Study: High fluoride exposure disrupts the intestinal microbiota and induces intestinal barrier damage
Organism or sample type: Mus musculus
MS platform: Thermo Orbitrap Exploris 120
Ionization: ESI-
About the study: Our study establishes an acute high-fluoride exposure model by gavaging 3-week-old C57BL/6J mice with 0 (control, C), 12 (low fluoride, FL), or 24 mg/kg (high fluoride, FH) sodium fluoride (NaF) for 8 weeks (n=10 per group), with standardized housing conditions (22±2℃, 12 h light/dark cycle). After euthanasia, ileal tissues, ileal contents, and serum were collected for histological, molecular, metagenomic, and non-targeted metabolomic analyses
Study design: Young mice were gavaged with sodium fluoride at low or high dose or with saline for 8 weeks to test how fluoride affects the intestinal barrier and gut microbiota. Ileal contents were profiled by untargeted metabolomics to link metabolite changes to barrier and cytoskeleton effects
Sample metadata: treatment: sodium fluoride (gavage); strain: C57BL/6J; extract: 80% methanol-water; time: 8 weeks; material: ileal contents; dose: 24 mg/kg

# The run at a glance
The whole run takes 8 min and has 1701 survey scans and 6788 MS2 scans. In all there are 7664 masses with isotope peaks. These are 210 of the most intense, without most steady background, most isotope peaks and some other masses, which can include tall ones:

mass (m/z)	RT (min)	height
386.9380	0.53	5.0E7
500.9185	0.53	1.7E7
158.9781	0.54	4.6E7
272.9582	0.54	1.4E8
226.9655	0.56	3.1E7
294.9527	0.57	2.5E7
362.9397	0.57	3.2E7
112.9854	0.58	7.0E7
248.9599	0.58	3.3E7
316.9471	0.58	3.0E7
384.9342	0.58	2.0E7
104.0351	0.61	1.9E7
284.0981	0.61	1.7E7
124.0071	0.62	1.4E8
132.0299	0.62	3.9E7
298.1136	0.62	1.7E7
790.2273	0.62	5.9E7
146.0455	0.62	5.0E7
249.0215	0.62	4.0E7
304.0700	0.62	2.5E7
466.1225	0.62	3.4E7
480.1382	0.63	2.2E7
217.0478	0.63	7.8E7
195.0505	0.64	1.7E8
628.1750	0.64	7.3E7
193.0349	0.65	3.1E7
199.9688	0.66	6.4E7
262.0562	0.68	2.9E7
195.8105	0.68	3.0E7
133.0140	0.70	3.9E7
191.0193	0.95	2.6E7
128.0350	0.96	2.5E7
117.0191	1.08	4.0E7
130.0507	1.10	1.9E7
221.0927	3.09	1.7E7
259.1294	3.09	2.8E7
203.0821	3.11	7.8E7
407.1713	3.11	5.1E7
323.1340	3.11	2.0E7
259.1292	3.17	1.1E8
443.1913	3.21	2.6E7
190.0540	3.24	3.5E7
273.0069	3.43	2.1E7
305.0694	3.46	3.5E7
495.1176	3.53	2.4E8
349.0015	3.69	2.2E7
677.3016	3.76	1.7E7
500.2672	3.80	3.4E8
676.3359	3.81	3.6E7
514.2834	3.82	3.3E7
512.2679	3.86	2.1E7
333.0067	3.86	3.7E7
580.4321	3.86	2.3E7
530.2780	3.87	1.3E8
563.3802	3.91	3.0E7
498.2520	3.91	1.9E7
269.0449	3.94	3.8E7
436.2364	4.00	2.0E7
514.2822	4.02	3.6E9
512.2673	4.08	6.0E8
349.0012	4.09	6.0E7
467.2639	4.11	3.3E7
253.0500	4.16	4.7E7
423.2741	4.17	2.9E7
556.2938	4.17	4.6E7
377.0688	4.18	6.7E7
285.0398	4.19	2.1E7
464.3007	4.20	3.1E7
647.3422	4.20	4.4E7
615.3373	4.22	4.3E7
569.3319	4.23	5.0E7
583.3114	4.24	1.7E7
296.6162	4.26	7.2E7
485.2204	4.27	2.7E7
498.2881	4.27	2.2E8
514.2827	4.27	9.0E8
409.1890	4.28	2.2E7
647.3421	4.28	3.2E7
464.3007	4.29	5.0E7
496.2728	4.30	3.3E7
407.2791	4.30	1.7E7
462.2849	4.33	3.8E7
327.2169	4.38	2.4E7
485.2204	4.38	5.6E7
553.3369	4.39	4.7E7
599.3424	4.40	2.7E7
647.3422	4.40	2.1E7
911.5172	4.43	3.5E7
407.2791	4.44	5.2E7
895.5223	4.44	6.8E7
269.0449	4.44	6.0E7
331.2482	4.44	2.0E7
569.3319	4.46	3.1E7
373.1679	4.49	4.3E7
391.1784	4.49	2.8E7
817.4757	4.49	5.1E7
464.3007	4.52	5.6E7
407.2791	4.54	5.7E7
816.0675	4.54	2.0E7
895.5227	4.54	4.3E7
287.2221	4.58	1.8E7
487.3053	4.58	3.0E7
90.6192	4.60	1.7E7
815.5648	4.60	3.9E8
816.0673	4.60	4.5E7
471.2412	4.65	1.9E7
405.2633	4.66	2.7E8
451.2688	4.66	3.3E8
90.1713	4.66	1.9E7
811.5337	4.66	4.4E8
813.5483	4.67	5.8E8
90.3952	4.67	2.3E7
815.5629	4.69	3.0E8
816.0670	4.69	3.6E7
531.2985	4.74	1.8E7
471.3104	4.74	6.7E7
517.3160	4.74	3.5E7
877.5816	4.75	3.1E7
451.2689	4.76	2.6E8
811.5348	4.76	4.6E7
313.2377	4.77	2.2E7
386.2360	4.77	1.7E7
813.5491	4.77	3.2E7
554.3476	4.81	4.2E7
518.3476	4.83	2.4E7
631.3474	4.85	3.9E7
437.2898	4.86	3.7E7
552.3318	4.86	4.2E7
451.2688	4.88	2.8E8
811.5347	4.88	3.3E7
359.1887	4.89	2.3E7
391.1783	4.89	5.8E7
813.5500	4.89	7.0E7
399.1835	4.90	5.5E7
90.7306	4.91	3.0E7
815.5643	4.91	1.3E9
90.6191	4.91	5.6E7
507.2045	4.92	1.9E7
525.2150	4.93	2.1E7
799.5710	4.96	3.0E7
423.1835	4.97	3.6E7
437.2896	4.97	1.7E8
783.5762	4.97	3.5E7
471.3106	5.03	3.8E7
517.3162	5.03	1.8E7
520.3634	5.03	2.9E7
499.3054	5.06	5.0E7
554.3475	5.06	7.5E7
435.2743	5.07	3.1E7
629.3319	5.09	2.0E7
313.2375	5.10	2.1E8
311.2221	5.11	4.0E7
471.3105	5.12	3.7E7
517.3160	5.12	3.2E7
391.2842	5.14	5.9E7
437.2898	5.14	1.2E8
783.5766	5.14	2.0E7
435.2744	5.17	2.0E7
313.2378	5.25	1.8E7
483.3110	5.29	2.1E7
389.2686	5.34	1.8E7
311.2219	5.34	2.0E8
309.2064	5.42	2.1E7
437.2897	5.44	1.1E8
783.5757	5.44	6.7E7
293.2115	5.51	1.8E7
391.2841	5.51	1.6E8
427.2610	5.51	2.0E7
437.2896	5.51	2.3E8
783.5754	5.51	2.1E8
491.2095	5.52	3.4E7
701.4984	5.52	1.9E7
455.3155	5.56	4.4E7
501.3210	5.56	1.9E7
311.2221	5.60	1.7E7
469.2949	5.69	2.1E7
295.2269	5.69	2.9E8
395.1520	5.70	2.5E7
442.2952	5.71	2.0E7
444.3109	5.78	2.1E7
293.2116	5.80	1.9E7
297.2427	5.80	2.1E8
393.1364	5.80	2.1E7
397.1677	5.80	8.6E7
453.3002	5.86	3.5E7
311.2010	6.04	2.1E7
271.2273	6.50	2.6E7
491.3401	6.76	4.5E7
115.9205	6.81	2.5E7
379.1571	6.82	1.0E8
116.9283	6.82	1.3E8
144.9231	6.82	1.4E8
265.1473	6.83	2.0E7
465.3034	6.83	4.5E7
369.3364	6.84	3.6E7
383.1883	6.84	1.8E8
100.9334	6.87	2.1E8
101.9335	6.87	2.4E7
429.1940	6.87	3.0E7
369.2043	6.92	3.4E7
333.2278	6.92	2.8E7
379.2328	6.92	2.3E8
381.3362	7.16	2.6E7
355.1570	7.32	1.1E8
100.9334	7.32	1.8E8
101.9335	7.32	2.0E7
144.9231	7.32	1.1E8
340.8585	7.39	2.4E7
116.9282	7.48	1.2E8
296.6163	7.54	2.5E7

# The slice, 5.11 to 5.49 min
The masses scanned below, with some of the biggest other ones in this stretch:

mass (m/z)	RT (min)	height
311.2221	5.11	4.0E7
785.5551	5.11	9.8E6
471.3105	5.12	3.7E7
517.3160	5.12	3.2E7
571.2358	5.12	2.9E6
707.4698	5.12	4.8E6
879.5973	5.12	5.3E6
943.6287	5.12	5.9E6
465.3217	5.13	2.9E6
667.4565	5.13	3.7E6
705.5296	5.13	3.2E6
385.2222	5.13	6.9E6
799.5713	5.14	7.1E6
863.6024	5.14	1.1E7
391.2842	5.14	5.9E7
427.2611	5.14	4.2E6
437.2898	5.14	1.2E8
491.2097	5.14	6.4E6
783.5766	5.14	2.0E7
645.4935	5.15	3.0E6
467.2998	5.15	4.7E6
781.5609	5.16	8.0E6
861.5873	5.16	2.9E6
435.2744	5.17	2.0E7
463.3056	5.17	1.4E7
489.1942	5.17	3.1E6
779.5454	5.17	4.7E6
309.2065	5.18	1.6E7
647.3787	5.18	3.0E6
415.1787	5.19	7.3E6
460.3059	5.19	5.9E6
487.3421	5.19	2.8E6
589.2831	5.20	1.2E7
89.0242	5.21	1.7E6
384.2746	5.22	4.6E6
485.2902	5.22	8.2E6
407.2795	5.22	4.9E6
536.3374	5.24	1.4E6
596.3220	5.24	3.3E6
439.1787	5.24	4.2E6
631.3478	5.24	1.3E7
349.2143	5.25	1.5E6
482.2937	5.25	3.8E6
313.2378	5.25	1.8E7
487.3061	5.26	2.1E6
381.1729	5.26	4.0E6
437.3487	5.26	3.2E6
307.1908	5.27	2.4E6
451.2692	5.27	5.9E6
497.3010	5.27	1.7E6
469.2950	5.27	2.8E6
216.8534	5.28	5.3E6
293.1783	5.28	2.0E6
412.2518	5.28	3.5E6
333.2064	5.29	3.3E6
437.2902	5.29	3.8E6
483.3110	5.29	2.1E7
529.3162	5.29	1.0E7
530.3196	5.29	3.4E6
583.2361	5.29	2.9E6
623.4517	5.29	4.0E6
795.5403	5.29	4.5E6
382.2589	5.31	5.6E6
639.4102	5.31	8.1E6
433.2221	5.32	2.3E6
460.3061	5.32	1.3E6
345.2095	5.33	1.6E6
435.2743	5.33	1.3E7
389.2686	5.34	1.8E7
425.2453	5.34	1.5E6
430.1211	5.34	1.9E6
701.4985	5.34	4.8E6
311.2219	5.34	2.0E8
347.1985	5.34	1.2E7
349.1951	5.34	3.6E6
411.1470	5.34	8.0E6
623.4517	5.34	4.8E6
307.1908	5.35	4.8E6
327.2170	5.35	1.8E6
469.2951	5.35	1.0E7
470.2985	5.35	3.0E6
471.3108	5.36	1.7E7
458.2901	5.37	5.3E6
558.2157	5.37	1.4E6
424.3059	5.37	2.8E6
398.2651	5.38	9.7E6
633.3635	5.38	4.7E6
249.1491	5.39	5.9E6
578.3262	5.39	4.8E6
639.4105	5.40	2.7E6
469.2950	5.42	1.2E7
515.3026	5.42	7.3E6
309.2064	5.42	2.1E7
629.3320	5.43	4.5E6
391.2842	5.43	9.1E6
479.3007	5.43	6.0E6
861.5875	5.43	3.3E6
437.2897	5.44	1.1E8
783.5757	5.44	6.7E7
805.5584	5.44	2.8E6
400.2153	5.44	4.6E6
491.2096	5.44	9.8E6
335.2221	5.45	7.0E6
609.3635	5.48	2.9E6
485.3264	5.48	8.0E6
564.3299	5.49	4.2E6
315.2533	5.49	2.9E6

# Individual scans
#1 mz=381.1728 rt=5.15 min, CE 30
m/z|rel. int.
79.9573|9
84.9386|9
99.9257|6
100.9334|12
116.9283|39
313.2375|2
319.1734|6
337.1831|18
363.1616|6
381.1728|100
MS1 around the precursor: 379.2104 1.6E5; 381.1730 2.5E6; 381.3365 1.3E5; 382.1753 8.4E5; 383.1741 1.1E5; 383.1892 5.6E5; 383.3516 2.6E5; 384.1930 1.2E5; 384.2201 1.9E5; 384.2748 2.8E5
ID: Likely chromium adduct ion: CrC18H33O5-.

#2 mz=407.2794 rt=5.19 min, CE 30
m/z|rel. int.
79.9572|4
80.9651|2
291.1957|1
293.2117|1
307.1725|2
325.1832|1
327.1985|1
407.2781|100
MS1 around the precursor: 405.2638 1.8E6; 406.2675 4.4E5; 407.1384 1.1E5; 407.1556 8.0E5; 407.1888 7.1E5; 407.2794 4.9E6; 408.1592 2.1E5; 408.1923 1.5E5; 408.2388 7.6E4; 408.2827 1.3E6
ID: Tentative composition C24H39O5-. A better scan would help confirm this.

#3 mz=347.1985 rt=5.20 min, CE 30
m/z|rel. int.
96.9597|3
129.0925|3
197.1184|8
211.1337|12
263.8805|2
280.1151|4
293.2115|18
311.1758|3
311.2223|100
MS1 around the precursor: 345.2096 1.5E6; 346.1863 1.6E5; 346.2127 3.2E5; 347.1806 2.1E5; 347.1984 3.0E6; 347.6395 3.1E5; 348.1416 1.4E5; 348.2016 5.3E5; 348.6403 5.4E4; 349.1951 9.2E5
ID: Likely formula C18H32O4 ([M+Cl]-, ion C18H32ClO4-).
Assigned peaks:
- 311.2223: C18H31O4-
- 293.2115: C18H29O3-
- 211.1337: C12H19O3-
- 197.1184: C11H17O3-

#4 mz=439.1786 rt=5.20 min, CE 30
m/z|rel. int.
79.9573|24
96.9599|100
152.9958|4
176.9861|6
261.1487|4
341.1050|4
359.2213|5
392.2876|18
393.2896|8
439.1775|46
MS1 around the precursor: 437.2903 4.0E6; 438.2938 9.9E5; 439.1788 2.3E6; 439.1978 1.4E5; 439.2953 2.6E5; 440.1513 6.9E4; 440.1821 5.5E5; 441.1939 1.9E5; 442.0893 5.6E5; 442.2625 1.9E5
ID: Likely formula C22H32O7S ([M-H]-, ion C22H31O7S-).
Assigned peaks:
- 439.1775: precursor
- 359.2213: C22H31O4-
- 176.9861: C5H5O5S-
- 96.9599: HO4S-

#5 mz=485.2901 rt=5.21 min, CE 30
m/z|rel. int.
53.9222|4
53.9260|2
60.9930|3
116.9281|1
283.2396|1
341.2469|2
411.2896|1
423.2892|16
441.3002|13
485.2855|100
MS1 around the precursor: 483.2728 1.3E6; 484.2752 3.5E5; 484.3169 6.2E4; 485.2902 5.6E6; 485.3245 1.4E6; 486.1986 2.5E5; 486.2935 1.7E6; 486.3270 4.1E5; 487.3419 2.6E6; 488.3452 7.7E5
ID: Neutral losses: CO2 to 441.3002. Formula candidates: C29H41O6- 0.85. Top candidate: [M-H]- of C29H42O6. Under C29H41O6-: peaks explained: 441.3002 C28H41O4-, 423.2892 C28H39O3-, 411.2896 C27H39O3-, 60.9930 CHO3-. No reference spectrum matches.

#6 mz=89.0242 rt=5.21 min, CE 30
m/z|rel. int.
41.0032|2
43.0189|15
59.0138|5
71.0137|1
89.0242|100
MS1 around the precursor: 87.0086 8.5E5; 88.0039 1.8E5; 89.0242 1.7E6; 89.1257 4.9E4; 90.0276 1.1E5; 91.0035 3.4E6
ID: Composition C3H5O3-; not identified further. May be an in-source fragment.
Assigned peaks:
- 89.0242: precursor
- 71.0137: C3H3O2-
- 59.0138: C2H3O2-
- 43.0189: C2H3O-
- 41.0032: C2HO-

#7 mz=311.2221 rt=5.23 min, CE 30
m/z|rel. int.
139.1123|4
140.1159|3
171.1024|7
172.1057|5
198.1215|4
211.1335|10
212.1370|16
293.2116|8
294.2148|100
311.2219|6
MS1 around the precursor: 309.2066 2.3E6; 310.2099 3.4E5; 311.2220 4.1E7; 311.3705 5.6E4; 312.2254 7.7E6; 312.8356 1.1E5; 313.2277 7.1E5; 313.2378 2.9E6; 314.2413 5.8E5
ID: Appears at about the same time as scan 3, and together they fit one molecule, C18H32O4, as [M+Cl]- there and [M-H]- here. That would make the ion C18H31O4-.

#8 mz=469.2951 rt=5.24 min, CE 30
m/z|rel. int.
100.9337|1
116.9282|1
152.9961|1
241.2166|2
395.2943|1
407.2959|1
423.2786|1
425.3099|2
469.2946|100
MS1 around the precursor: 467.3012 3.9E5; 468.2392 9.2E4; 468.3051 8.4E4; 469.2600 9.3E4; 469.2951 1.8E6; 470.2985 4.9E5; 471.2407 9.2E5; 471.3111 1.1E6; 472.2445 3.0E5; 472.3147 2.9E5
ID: Composition C29H41O5-; not identified further. A better scan would help confirm this.

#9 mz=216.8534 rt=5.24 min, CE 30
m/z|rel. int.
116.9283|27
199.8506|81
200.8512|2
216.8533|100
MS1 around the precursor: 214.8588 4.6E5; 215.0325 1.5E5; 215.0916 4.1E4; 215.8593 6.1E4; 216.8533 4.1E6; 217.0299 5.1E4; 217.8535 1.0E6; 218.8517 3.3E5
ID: Likely inorganic or metal-containing ion.

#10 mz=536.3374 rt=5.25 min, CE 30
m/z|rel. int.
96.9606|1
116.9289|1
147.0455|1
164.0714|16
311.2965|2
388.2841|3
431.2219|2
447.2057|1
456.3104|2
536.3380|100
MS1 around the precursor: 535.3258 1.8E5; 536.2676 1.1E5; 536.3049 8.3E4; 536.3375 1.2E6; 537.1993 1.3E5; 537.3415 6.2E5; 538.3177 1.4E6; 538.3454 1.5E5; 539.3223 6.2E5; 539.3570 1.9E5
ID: Likely formula C33H47NO5 ([M-H]-, ion C33H46NO5-). Class: Steroids and steroid derivatives.
Assigned peaks:
- 536.3380: precursor
- 456.3104: C28H42NO4-
- 388.2841: C24H38NO3-
- 164.0714: C9H10NO2-
- 147.0455: C9H7O2-

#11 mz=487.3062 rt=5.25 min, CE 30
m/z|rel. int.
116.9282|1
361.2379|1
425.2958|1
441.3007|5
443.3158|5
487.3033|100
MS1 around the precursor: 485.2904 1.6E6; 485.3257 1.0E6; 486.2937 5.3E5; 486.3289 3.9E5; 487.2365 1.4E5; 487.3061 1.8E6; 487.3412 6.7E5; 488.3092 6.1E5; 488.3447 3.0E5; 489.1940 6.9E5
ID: Neutral losses: CO2 to 443.3158, CH2O2 to 441.3007. Formula candidates: C29H43O6- 0.68. Under C29H43O6-: peaks explained: 443.3158 C28H43O4-, 441.3007 C28H41O4-, 361.2379 C22H33O4-. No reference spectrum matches.

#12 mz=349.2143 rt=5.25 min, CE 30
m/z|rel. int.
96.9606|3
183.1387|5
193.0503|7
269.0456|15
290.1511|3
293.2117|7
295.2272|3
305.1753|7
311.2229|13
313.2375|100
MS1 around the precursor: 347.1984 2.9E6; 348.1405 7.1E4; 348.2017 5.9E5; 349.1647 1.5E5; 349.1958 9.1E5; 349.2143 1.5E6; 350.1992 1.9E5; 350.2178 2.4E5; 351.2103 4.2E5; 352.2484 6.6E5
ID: Likely formula C18H34O4 ([M+Cl]-, ion C18H34ClO4-). Class: Fatty Acyls.
Assigned peaks:
- 313.2375: C18H33O4-
- 183.1387: C11H19O2-
Ranked candidates for C18H34O4 [M+Cl]-:
- 9-hydroxy-9-(5-pentyloxolan-2-yl)nonanoic acid, CCCCCC1CCC(C(O)CCCCCCCC(=O)O)O1: 0.10
- something else: 0.90

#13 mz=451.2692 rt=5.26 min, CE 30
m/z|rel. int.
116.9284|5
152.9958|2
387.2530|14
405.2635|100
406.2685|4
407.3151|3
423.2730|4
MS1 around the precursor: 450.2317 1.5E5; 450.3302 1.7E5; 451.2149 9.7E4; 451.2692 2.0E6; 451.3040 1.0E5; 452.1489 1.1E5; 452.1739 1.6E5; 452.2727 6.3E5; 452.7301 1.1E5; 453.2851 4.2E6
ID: Composition C25H39O7-; not identified further. Class: Steroids and steroid derivatives.
Assigned peaks:
- 405.2635: C24H37O5-
- 387.2530: C24H35O4-

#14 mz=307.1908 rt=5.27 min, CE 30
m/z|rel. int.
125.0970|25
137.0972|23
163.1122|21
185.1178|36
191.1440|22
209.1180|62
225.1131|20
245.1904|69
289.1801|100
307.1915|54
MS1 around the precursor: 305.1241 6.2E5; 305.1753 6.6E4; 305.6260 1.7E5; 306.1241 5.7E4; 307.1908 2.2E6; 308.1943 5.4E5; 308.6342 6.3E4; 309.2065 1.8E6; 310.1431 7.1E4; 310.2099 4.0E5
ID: Likely formula C18H28O4 ([M-H]-, ion C18H27O4-).
Assigned peaks:
- 307.1915: precursor
- 289.1801: C18H25O3-
- 245.1904: C17H25O-
- 225.1131: C12H17O4-
- 209.1180: C12H17O3-
- 191.1440: C13H19O-
- 185.1178: C10H17O3-
- 163.1122: C11H15O-
- 137.0972: C9H13O-
- 125.0970: C8H13O-

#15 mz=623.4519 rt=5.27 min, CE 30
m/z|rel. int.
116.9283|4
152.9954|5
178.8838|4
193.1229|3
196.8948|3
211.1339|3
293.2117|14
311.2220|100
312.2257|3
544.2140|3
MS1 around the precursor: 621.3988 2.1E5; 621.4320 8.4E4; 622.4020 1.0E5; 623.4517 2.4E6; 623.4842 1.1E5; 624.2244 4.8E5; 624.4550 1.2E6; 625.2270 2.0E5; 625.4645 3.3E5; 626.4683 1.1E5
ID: Composition C36H63O8-; not identified further.
Assigned peaks:
- 311.2220: C18H31O4-
- 293.2117: C18H29O3-

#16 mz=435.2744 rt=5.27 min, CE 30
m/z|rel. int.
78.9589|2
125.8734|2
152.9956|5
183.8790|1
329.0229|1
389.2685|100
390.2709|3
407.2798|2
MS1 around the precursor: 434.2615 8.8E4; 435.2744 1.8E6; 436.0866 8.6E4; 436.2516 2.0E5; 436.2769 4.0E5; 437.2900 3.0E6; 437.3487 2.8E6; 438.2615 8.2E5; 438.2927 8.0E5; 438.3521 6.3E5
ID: Composition C25H39O6-; not identified further. Class: Steroids and steroid derivatives.
Assigned peaks:
- 389.2685: C24H37O4-

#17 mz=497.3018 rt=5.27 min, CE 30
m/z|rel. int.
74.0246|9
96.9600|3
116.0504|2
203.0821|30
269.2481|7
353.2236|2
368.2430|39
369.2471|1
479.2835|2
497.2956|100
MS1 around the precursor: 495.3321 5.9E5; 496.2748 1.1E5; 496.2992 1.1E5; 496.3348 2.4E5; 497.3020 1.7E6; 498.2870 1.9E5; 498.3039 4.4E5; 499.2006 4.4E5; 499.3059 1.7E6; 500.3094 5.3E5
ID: By mass alone: 74.0246 C2H4NO2-. Possible markers: 74.0246 (glycinate). Formula candidates: C29H41N2O5- 0.11. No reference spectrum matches.

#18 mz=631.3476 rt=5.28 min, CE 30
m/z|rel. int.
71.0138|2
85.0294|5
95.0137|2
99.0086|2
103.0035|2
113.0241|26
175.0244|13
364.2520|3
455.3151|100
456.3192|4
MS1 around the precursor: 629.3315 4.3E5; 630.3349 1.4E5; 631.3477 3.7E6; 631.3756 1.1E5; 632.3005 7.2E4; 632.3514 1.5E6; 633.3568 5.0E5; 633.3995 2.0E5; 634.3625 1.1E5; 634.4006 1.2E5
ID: Likely formula C35H52O10 ([M-H]-, ion C35H51O10-).
Assigned peaks:
- 455.3151: C29H43O4-
- 175.0244: C6H7O6-
- 113.0241: C5H5O3-
- 85.0294: C4H5O2-

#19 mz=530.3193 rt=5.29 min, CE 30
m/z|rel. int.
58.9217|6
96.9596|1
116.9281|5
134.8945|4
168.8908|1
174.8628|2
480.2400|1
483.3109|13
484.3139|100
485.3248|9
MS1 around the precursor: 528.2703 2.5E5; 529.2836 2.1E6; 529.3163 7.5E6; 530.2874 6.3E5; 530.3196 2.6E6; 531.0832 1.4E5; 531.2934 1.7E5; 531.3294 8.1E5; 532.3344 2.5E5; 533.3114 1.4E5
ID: Composition C31H45O7-; not identified further. What was isolated is the M+1 isotope of that ion.

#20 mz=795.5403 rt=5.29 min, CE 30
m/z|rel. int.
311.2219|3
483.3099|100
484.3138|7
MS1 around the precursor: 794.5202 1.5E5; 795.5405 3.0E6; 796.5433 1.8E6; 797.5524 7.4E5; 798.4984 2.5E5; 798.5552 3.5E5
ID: Likely formula C48H76O9 ([M-H]-, ion C48H75O9-). Class: Steroids and steroid derivatives. A better scan would help confirm this.
Assigned peaks:
- 483.3099: C30H43O5-

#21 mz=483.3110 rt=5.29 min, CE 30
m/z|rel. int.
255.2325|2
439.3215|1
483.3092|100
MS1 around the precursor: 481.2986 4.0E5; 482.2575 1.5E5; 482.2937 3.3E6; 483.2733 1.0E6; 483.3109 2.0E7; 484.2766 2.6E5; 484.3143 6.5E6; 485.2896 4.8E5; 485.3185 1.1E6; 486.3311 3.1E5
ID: Likely formula C30H44O5 ([M-H]-, ion C30H43O5-). This ion alone may not settle the call.
Assigned peaks:
- 483.3092: precursor
- 439.3215: C29H43O3-
- 255.2325: C16H31O2-

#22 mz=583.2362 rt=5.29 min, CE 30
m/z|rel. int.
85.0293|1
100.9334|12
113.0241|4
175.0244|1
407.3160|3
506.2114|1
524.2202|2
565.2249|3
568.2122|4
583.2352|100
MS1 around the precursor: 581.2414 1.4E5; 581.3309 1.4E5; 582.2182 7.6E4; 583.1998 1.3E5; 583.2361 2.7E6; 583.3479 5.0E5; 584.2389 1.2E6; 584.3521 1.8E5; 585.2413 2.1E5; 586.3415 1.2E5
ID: Neutral losses: H2O to 565.2249. By mass alone: 113.0241 C5H5O3-, 85.0293 C4H5O2-. Possible markers: 113.0241 (hexuronic acid or hexose fragment). No formula scored well. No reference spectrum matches.

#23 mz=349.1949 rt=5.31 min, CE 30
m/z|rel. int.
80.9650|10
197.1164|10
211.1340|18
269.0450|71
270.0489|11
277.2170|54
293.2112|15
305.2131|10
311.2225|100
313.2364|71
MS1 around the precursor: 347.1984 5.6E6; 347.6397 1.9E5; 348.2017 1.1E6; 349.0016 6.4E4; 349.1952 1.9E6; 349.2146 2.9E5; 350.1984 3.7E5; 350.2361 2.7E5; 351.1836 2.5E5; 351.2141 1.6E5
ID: Tentative composition C18H32ClO4-. What was isolated is the M+2 isotope of that ion.

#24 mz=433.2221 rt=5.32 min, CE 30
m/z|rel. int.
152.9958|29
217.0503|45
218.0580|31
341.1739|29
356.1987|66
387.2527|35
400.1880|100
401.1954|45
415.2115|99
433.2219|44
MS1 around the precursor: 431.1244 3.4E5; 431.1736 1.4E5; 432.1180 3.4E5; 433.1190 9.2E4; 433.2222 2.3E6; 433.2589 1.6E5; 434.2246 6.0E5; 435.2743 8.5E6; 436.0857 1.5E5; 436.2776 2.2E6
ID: Composition C24H33O7-; not identified further.
Assigned peaks:
- 433.2219: precursor
- 415.2115: C24H31O6-
- 401.1954: C23H29O6-
- 400.1880: C23H28O6-•
- 356.1987: C22H28O4-•
- 218.0580: C12H10O4-•
- 217.0503: C12H9O4-

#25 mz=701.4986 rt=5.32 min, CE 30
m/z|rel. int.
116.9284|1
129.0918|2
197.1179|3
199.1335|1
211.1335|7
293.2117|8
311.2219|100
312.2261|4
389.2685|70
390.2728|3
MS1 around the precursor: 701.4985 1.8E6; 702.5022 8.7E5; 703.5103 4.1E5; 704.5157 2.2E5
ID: C42H69O8- fits the precursor's mass; [M-H]- of C42H70O8. Structure not assigned.
Assigned peaks:
- 389.2685: C24H37O4-
- 311.2219: C18H31O4-
- 293.2117: C18H29O3-
- 211.1335: C12H19O3-

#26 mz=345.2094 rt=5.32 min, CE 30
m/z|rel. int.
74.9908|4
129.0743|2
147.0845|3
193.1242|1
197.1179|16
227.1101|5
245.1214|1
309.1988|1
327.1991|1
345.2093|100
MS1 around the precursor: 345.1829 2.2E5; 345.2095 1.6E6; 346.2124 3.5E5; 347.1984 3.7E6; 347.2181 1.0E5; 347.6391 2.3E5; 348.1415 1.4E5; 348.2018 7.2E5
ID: Likely formula C18H34O4S ([M-H]-, ion C18H33O4S-). Class: Fatty Acyls.
Assigned peaks:
- 345.2093: precursor
- 327.1991: C18H31O3S-
- 245.1214: C12H21O3S-
- 227.1101: C12H19O2S-
- 197.1179: C11H17O3-
- 147.0845: C7H15OS-
- 129.0743: C7H13S-
- 74.9908: C2H3OS-

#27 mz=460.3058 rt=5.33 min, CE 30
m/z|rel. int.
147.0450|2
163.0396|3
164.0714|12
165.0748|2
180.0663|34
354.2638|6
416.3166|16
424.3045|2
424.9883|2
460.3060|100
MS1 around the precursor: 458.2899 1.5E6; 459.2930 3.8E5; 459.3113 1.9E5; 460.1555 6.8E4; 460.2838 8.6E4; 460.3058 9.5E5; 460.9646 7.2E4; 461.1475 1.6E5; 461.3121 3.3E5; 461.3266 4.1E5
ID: Likely formula C27H43NO5 ([M-H]-, ion C27H42NO5-). Class: Carboxylic acids and derivatives.
Assigned peaks:
- 460.3060: precursor
- 416.3166: C26H42NO3-
- 354.2638: C20H36NO4-
- 180.0663: C9H10NO3-
- 164.0714: C9H10NO2-
- 163.0396: C9H7O3-
- 147.0450: C9H7O2-

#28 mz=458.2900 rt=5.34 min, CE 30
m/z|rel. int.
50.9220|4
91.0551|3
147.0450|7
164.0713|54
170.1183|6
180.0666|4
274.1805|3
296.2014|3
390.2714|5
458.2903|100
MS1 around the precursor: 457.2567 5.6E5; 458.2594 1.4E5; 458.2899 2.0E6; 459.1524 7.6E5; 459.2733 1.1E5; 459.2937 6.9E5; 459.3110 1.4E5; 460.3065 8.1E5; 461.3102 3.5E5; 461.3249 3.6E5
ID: Likely formula C27H41NO5 ([M-H]-, ion C27H40NO5-). Class: Carboxylic acids and derivatives.
Assigned peaks:
- 458.2903: precursor
- 296.2014: C20H26NO-
- 274.1805: C17H24NO2-
- 180.0666: C9H10NO3-
- 170.1183: C9H16NO2-
- 164.0713: C9H10NO2-
- 147.0450: C9H7O2-
- 91.0551: C7H7-

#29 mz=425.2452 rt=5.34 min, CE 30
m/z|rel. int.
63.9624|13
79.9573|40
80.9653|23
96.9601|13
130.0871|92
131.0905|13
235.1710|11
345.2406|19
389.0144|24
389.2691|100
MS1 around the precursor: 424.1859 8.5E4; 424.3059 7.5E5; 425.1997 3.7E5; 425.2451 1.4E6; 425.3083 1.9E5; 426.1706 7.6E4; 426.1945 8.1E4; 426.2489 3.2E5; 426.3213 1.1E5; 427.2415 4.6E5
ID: Elutes with scan 16, and the two masses fit one molecule, C24H38O4, as [M+HCOO]- there and [M+Cl]- here. That would make the ion C24H38ClO4-.

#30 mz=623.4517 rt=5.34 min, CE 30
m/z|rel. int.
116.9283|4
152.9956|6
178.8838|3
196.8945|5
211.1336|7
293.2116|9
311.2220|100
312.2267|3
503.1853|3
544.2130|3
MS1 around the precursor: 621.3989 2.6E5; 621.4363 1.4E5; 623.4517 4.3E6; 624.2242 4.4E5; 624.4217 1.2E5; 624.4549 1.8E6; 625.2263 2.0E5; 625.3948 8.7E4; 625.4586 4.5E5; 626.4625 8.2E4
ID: Appears at about the same time as scan 3, and the two masses fit one molecule, C18H32O4, as [M+Cl]- there and [2M-H]- here. That would make the ion C36H63O8-.
Assigned peaks:
- 311.2220: C18H31O4-
- 293.2116: C18H29O3-
- 211.1336: C12H19O3-

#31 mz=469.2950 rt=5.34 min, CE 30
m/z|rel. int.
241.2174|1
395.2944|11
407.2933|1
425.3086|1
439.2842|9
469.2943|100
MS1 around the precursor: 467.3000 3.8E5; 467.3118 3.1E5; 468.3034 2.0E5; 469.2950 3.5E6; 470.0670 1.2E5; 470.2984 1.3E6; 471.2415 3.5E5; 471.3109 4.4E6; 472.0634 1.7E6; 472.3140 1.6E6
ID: Composition C29H41O5-; not identified further.
Assigned peaks:
- 469.2943: precursor
- 439.2842: C28H39O4-
- 395.2944: C27H39O2-
- 241.2174: C15H29O2-

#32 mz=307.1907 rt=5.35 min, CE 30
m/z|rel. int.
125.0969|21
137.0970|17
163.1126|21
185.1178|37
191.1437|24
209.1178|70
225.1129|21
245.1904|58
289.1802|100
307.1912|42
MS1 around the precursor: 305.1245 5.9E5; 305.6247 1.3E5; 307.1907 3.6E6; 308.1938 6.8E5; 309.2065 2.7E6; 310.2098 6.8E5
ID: Likely formula C18H28O4 ([M-H]-, ion C18H27O4-).
Assigned peaks:
- 307.1912: precursor
- 289.1802: C18H25O3-
- 245.1904: C17H25O-
- 225.1129: C12H17O4-
- 209.1178: C12H17O3-
- 191.1437: C13H19O-
- 185.1178: C10H17O3-
- 163.1126: C11H15O-
- 137.0970: C9H13O-
- 125.0969: C8H13O-

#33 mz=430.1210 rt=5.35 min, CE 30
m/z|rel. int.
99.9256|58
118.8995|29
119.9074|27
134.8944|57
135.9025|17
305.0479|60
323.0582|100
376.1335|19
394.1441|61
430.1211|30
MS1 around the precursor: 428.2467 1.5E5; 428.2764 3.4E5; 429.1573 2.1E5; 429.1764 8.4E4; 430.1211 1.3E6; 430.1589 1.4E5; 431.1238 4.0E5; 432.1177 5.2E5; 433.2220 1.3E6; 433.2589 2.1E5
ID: Neutral losses: HCl to 394.1441. Formula candidates: C26H21ClNO3- 0.08. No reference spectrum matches.

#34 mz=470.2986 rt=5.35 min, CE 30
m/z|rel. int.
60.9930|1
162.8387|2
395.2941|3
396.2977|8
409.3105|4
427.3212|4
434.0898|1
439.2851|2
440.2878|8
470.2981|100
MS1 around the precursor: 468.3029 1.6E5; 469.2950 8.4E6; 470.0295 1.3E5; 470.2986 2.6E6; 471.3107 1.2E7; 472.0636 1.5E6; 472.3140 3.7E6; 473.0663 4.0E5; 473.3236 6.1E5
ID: Composition C29H41O5-; not identified further. What was isolated is the M+1 isotope of that ion.

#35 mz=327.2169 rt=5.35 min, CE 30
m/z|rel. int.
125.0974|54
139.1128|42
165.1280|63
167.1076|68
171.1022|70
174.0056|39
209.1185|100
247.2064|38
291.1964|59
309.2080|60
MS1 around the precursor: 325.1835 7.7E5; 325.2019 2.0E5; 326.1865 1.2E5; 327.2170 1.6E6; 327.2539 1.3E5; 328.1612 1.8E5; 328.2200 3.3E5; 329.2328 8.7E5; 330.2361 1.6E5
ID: Likely formula C18H32O5 ([M-H]-, ion C18H31O5-).
Assigned peaks:
- 291.1964: C18H27O3-
- 247.2064: C17H27O-
- 209.1185: C12H17O3-
- 171.1022: C9H15O3-
- 167.1076: C10H15O2-
- 165.1280: C11H17O-
- 139.1128: C9H15O-
- 125.0974: C8H13O-

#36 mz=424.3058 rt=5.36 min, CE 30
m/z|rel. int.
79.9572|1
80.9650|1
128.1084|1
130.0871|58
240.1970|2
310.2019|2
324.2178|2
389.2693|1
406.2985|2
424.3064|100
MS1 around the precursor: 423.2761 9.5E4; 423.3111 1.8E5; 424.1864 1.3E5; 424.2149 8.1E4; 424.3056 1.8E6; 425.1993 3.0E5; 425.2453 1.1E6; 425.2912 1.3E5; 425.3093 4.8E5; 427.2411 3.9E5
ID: Likely formula C24H43NO5 ([M-H]-, ion C24H42NO5-). Class: Carboxylic acids and derivatives.
Assigned peaks:
- 424.3064: precursor
- 130.0871: C6H12NO2-

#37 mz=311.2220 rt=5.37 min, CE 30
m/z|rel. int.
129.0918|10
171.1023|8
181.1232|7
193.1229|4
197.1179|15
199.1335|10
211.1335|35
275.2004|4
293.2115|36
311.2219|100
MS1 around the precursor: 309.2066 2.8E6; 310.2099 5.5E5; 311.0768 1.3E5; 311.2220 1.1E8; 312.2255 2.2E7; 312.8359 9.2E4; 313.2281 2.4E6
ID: Elutes with scan 3, and the two masses fit one molecule, C18H32O4, as [M+Cl]- there and [M-H]- here. That would make the ion C18H31O4-.
Assigned peaks:
- 311.2219: precursor
- 293.2115: C18H29O3-
- 275.2004: C18H27O2-
- 211.1335: C12H19O3-
- 199.1335: C11H19O3-
- 197.1179: C11H17O3-
- 193.1229: C12H17O2-
- 181.1232: C11H17O2-
- 171.1023: C9H15O3-
- 129.0918: C7H13O2-

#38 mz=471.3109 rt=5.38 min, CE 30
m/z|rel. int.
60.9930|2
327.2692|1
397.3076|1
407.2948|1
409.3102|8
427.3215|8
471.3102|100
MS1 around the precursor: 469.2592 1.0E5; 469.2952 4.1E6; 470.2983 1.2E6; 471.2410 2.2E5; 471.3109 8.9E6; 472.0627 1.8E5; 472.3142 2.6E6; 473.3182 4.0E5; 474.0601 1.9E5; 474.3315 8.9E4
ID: Composition C29H43O5-; not identified further.
Assigned peaks:
- 471.3102: precursor
- 427.3215: C28H43O3-
- 409.3102: C28H41O2-
- 407.2948: C28H39O2-
- 327.2692: C23H35O-
- 60.9930: CHO3-

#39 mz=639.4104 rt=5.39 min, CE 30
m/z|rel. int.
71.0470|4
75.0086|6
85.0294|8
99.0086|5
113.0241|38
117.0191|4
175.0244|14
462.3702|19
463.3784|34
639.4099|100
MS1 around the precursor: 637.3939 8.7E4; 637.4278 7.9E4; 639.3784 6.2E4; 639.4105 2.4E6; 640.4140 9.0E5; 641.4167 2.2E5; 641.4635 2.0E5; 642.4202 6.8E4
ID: Composition C35H59O10-; not identified further.
Assigned peaks:
- 639.4099: precursor
- 463.3784: C29H51O4-
- 462.3702: C29H50O4-•
- 175.0244: C6H7O6-
- 117.0191: C4H5O4-
- 113.0241: C5H5O3-
- 99.0086: C4H3O3-
- 85.0294: C4H5O2-
- 75.0086: C2H3O3-

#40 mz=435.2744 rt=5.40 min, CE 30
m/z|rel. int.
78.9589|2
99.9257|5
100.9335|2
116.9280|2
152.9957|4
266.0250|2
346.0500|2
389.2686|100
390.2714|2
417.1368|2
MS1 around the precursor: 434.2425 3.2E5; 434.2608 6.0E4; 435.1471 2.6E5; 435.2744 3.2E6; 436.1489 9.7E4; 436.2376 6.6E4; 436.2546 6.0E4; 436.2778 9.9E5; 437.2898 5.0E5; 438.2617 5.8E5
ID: Composition C25H39O6-; not identified further. Class: Steroids and steroid derivatives.
Assigned peaks:
- 389.2686: C24H37O4-

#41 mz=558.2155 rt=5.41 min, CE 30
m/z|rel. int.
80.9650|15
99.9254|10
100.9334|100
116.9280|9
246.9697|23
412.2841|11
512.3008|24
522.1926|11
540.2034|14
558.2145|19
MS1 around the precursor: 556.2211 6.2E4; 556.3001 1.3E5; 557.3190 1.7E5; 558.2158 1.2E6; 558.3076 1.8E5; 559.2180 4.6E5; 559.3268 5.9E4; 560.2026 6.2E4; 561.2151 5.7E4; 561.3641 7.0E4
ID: No formula scored well. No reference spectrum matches.

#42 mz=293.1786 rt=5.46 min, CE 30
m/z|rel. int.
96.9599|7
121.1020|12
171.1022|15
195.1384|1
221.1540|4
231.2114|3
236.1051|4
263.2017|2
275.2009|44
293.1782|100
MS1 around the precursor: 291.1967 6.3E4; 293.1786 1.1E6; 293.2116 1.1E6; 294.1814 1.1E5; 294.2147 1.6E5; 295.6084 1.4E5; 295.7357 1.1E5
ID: Likely formula C14H30O4S ([M-H]-, ion C14H29O4S-). The spectrum may be mixed.

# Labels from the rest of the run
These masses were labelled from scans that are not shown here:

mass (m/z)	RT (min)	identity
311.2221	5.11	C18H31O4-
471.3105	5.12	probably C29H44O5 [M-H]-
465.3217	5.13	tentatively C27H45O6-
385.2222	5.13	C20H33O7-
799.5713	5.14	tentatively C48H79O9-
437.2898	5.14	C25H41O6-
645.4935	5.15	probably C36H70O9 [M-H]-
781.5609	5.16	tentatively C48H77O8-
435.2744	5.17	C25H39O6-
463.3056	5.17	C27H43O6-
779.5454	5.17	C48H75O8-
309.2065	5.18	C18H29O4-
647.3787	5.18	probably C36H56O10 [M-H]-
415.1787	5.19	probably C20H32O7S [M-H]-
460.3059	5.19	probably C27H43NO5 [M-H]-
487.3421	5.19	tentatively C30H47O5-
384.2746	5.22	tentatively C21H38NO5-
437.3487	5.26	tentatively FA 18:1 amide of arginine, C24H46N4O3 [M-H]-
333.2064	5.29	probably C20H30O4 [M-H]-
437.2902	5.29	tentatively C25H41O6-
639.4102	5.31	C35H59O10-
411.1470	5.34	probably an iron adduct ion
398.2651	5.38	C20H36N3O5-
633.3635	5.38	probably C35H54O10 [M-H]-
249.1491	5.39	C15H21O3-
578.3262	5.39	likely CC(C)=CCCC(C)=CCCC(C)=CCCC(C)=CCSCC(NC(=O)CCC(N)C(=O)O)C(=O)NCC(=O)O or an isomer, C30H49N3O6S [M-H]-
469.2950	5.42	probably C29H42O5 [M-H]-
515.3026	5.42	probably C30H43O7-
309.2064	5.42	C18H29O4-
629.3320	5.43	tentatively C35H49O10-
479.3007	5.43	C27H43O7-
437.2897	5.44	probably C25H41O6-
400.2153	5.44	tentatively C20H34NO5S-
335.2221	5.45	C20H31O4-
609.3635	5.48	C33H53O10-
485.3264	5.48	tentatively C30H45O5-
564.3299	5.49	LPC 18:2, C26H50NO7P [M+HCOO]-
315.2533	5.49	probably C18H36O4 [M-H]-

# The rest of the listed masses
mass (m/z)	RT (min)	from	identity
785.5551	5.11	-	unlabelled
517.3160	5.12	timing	probably [M+HCOO]- of the molecule that gives 471.3105 (C29H44O5)
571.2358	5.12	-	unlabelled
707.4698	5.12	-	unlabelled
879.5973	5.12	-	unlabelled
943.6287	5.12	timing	probably [2M-H]- of the molecule that gives 471.3105 (C29H44O5)
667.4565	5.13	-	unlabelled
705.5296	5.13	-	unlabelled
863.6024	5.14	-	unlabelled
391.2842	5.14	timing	probably [M-H]- of the molecule that gives 437.2898 (C24H40O4)
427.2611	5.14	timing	probably [M+Cl]- of the molecule that gives 437.2898 (C24H40O4)
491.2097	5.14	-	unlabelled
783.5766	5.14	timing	probably [2M-H]- of the molecule that gives 437.2898 (C24H40O4)
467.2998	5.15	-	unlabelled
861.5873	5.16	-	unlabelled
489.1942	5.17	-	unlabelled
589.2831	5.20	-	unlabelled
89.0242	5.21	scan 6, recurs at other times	C3H5O3- (perhaps background, or a peak's tail)
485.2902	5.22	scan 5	unlabelled
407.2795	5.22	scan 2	tentatively C24H39O5-
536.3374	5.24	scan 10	probably C33H47NO5 [M-H]-
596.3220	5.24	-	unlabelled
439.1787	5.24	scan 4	probably C22H32O7S [M-H]-
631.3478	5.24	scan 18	probably C35H52O10 [M-H]-
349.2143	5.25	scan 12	probably C18H34O4 [M+Cl]-
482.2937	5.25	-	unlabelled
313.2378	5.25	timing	probably [M-H]- of the molecule that gives 349.2143 (C18H34O4)
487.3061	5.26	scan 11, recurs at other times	unlabelled (perhaps background, or a peak's tail)
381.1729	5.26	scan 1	probably a chromium adduct ion
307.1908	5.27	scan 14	probably C18H28O4 [M-H]-
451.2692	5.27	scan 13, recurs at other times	C25H39O7- (perhaps background, or a peak's tail)
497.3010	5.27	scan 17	unlabelled
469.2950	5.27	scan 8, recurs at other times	probably C29H41O5- (perhaps background, or a peak's tail)
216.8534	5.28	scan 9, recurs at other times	probably an inorganic or metal-containing ion (perhaps background, or a peak's tail)
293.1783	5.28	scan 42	probably C14H30O4S [M-H]- (the spectrum may be mixed)
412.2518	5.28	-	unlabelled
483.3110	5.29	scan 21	probably C30H44O5 [M-H]-
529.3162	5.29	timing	probably [M+HCOO]- of the molecule that gives 483.3110 (C30H44O5)
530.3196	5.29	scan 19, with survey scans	probably an isotope peak of 529.3162
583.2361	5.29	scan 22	unlabelled
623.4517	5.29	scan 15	C36H63O8-
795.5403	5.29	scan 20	probably C48H76O9 [M-H]-
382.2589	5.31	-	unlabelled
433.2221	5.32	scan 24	C24H33O7-
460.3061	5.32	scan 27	probably C27H43NO5 [M-H]-
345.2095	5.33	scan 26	probably C18H34O4S [M-H]-
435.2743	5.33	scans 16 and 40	C25H39O6-, which with 389.2686 and 425.2453 fits [M+HCOO]- of C24H38O4
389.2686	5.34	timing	probably [M-H]- of the molecule that gives 435.2743 (C24H38O4)
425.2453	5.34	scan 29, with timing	probably [M+Cl]- of the molecule that gives 435.2743 (C24H38O4)
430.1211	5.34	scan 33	unlabelled
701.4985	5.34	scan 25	probably C42H70O8 [M-H]-
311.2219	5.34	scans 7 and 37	probably C18H32O4 [M-H]-
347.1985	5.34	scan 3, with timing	probably [M+Cl]- of the molecule that gives 311.2219 (C18H32O4)
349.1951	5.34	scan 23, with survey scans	probably an isotope peak of 347.1985
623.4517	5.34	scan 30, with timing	probably [2M-H]- of the molecule that gives 311.2219 (C18H32O4)
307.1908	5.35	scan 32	probably C18H28O4 [M-H]-
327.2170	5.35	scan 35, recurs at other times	probably C18H32O5 [M-H]- (perhaps background, or a peak's tail)
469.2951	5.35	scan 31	C29H41O5-
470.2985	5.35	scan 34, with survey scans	probably an isotope peak of 469.2951
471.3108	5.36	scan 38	C29H43O5-
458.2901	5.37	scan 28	probably C27H41NO5 [M-H]-
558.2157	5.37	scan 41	unlabelled
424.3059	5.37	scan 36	probably C24H43NO5 [M-H]-
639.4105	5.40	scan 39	C35H59O10-
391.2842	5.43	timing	probably [M-H]- of the molecule that gives 437.2897 (C24H40O4)
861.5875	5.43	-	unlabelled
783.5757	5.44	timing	probably [2M-H]- of the molecule that gives 437.2897 (C24H40O4)
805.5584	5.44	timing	probably [2M+Na-2H]- of the molecule that gives 437.2897 (C24H40O4)
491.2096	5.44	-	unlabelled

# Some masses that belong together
- At 5.12 min, 3 masses probably come from one molecule, C29H44O5: 471.3105 [M-H]-, 517.3160 [M+HCOO]- and 943.6287 [2M-H]-.
- At 5.14 min, 4 masses probably come from one molecule, C24H40O4: 437.2898 [M+HCOO]-, 391.2842 [M-H]-, 427.2611 [M+Cl]- and 783.5766 [2M-H]-.
- At 5.25 min, 2 masses probably come from one molecule, C18H34O4: 349.2143 [M+Cl]- and 313.2378 [M-H]-.
- At 5.29 min, 2 masses probably come from one molecule, C30H44O5: 483.3110 [M-H]- and 529.3162 [M+HCOO]-.
- At 5.33 min, 3 masses probably come from one molecule, C24H38O4: 435.2743 [M+HCOO]-, 389.2686 [M-H]- and 425.2453 [M+Cl]-.
- At 5.34 min, 3 masses probably come from one molecule, C18H32O4: 311.2219 [M-H]-, 347.1985 [M+Cl]- and 623.4517 [2M-H]-.
- At 5.44 min, 4 masses probably come from one molecule, C24H40O4: 437.2897 [M+HCOO]-, 391.2842 [M-H]-, 783.5757 [2M-H]- and 805.5584 [2M+Na-2H]-.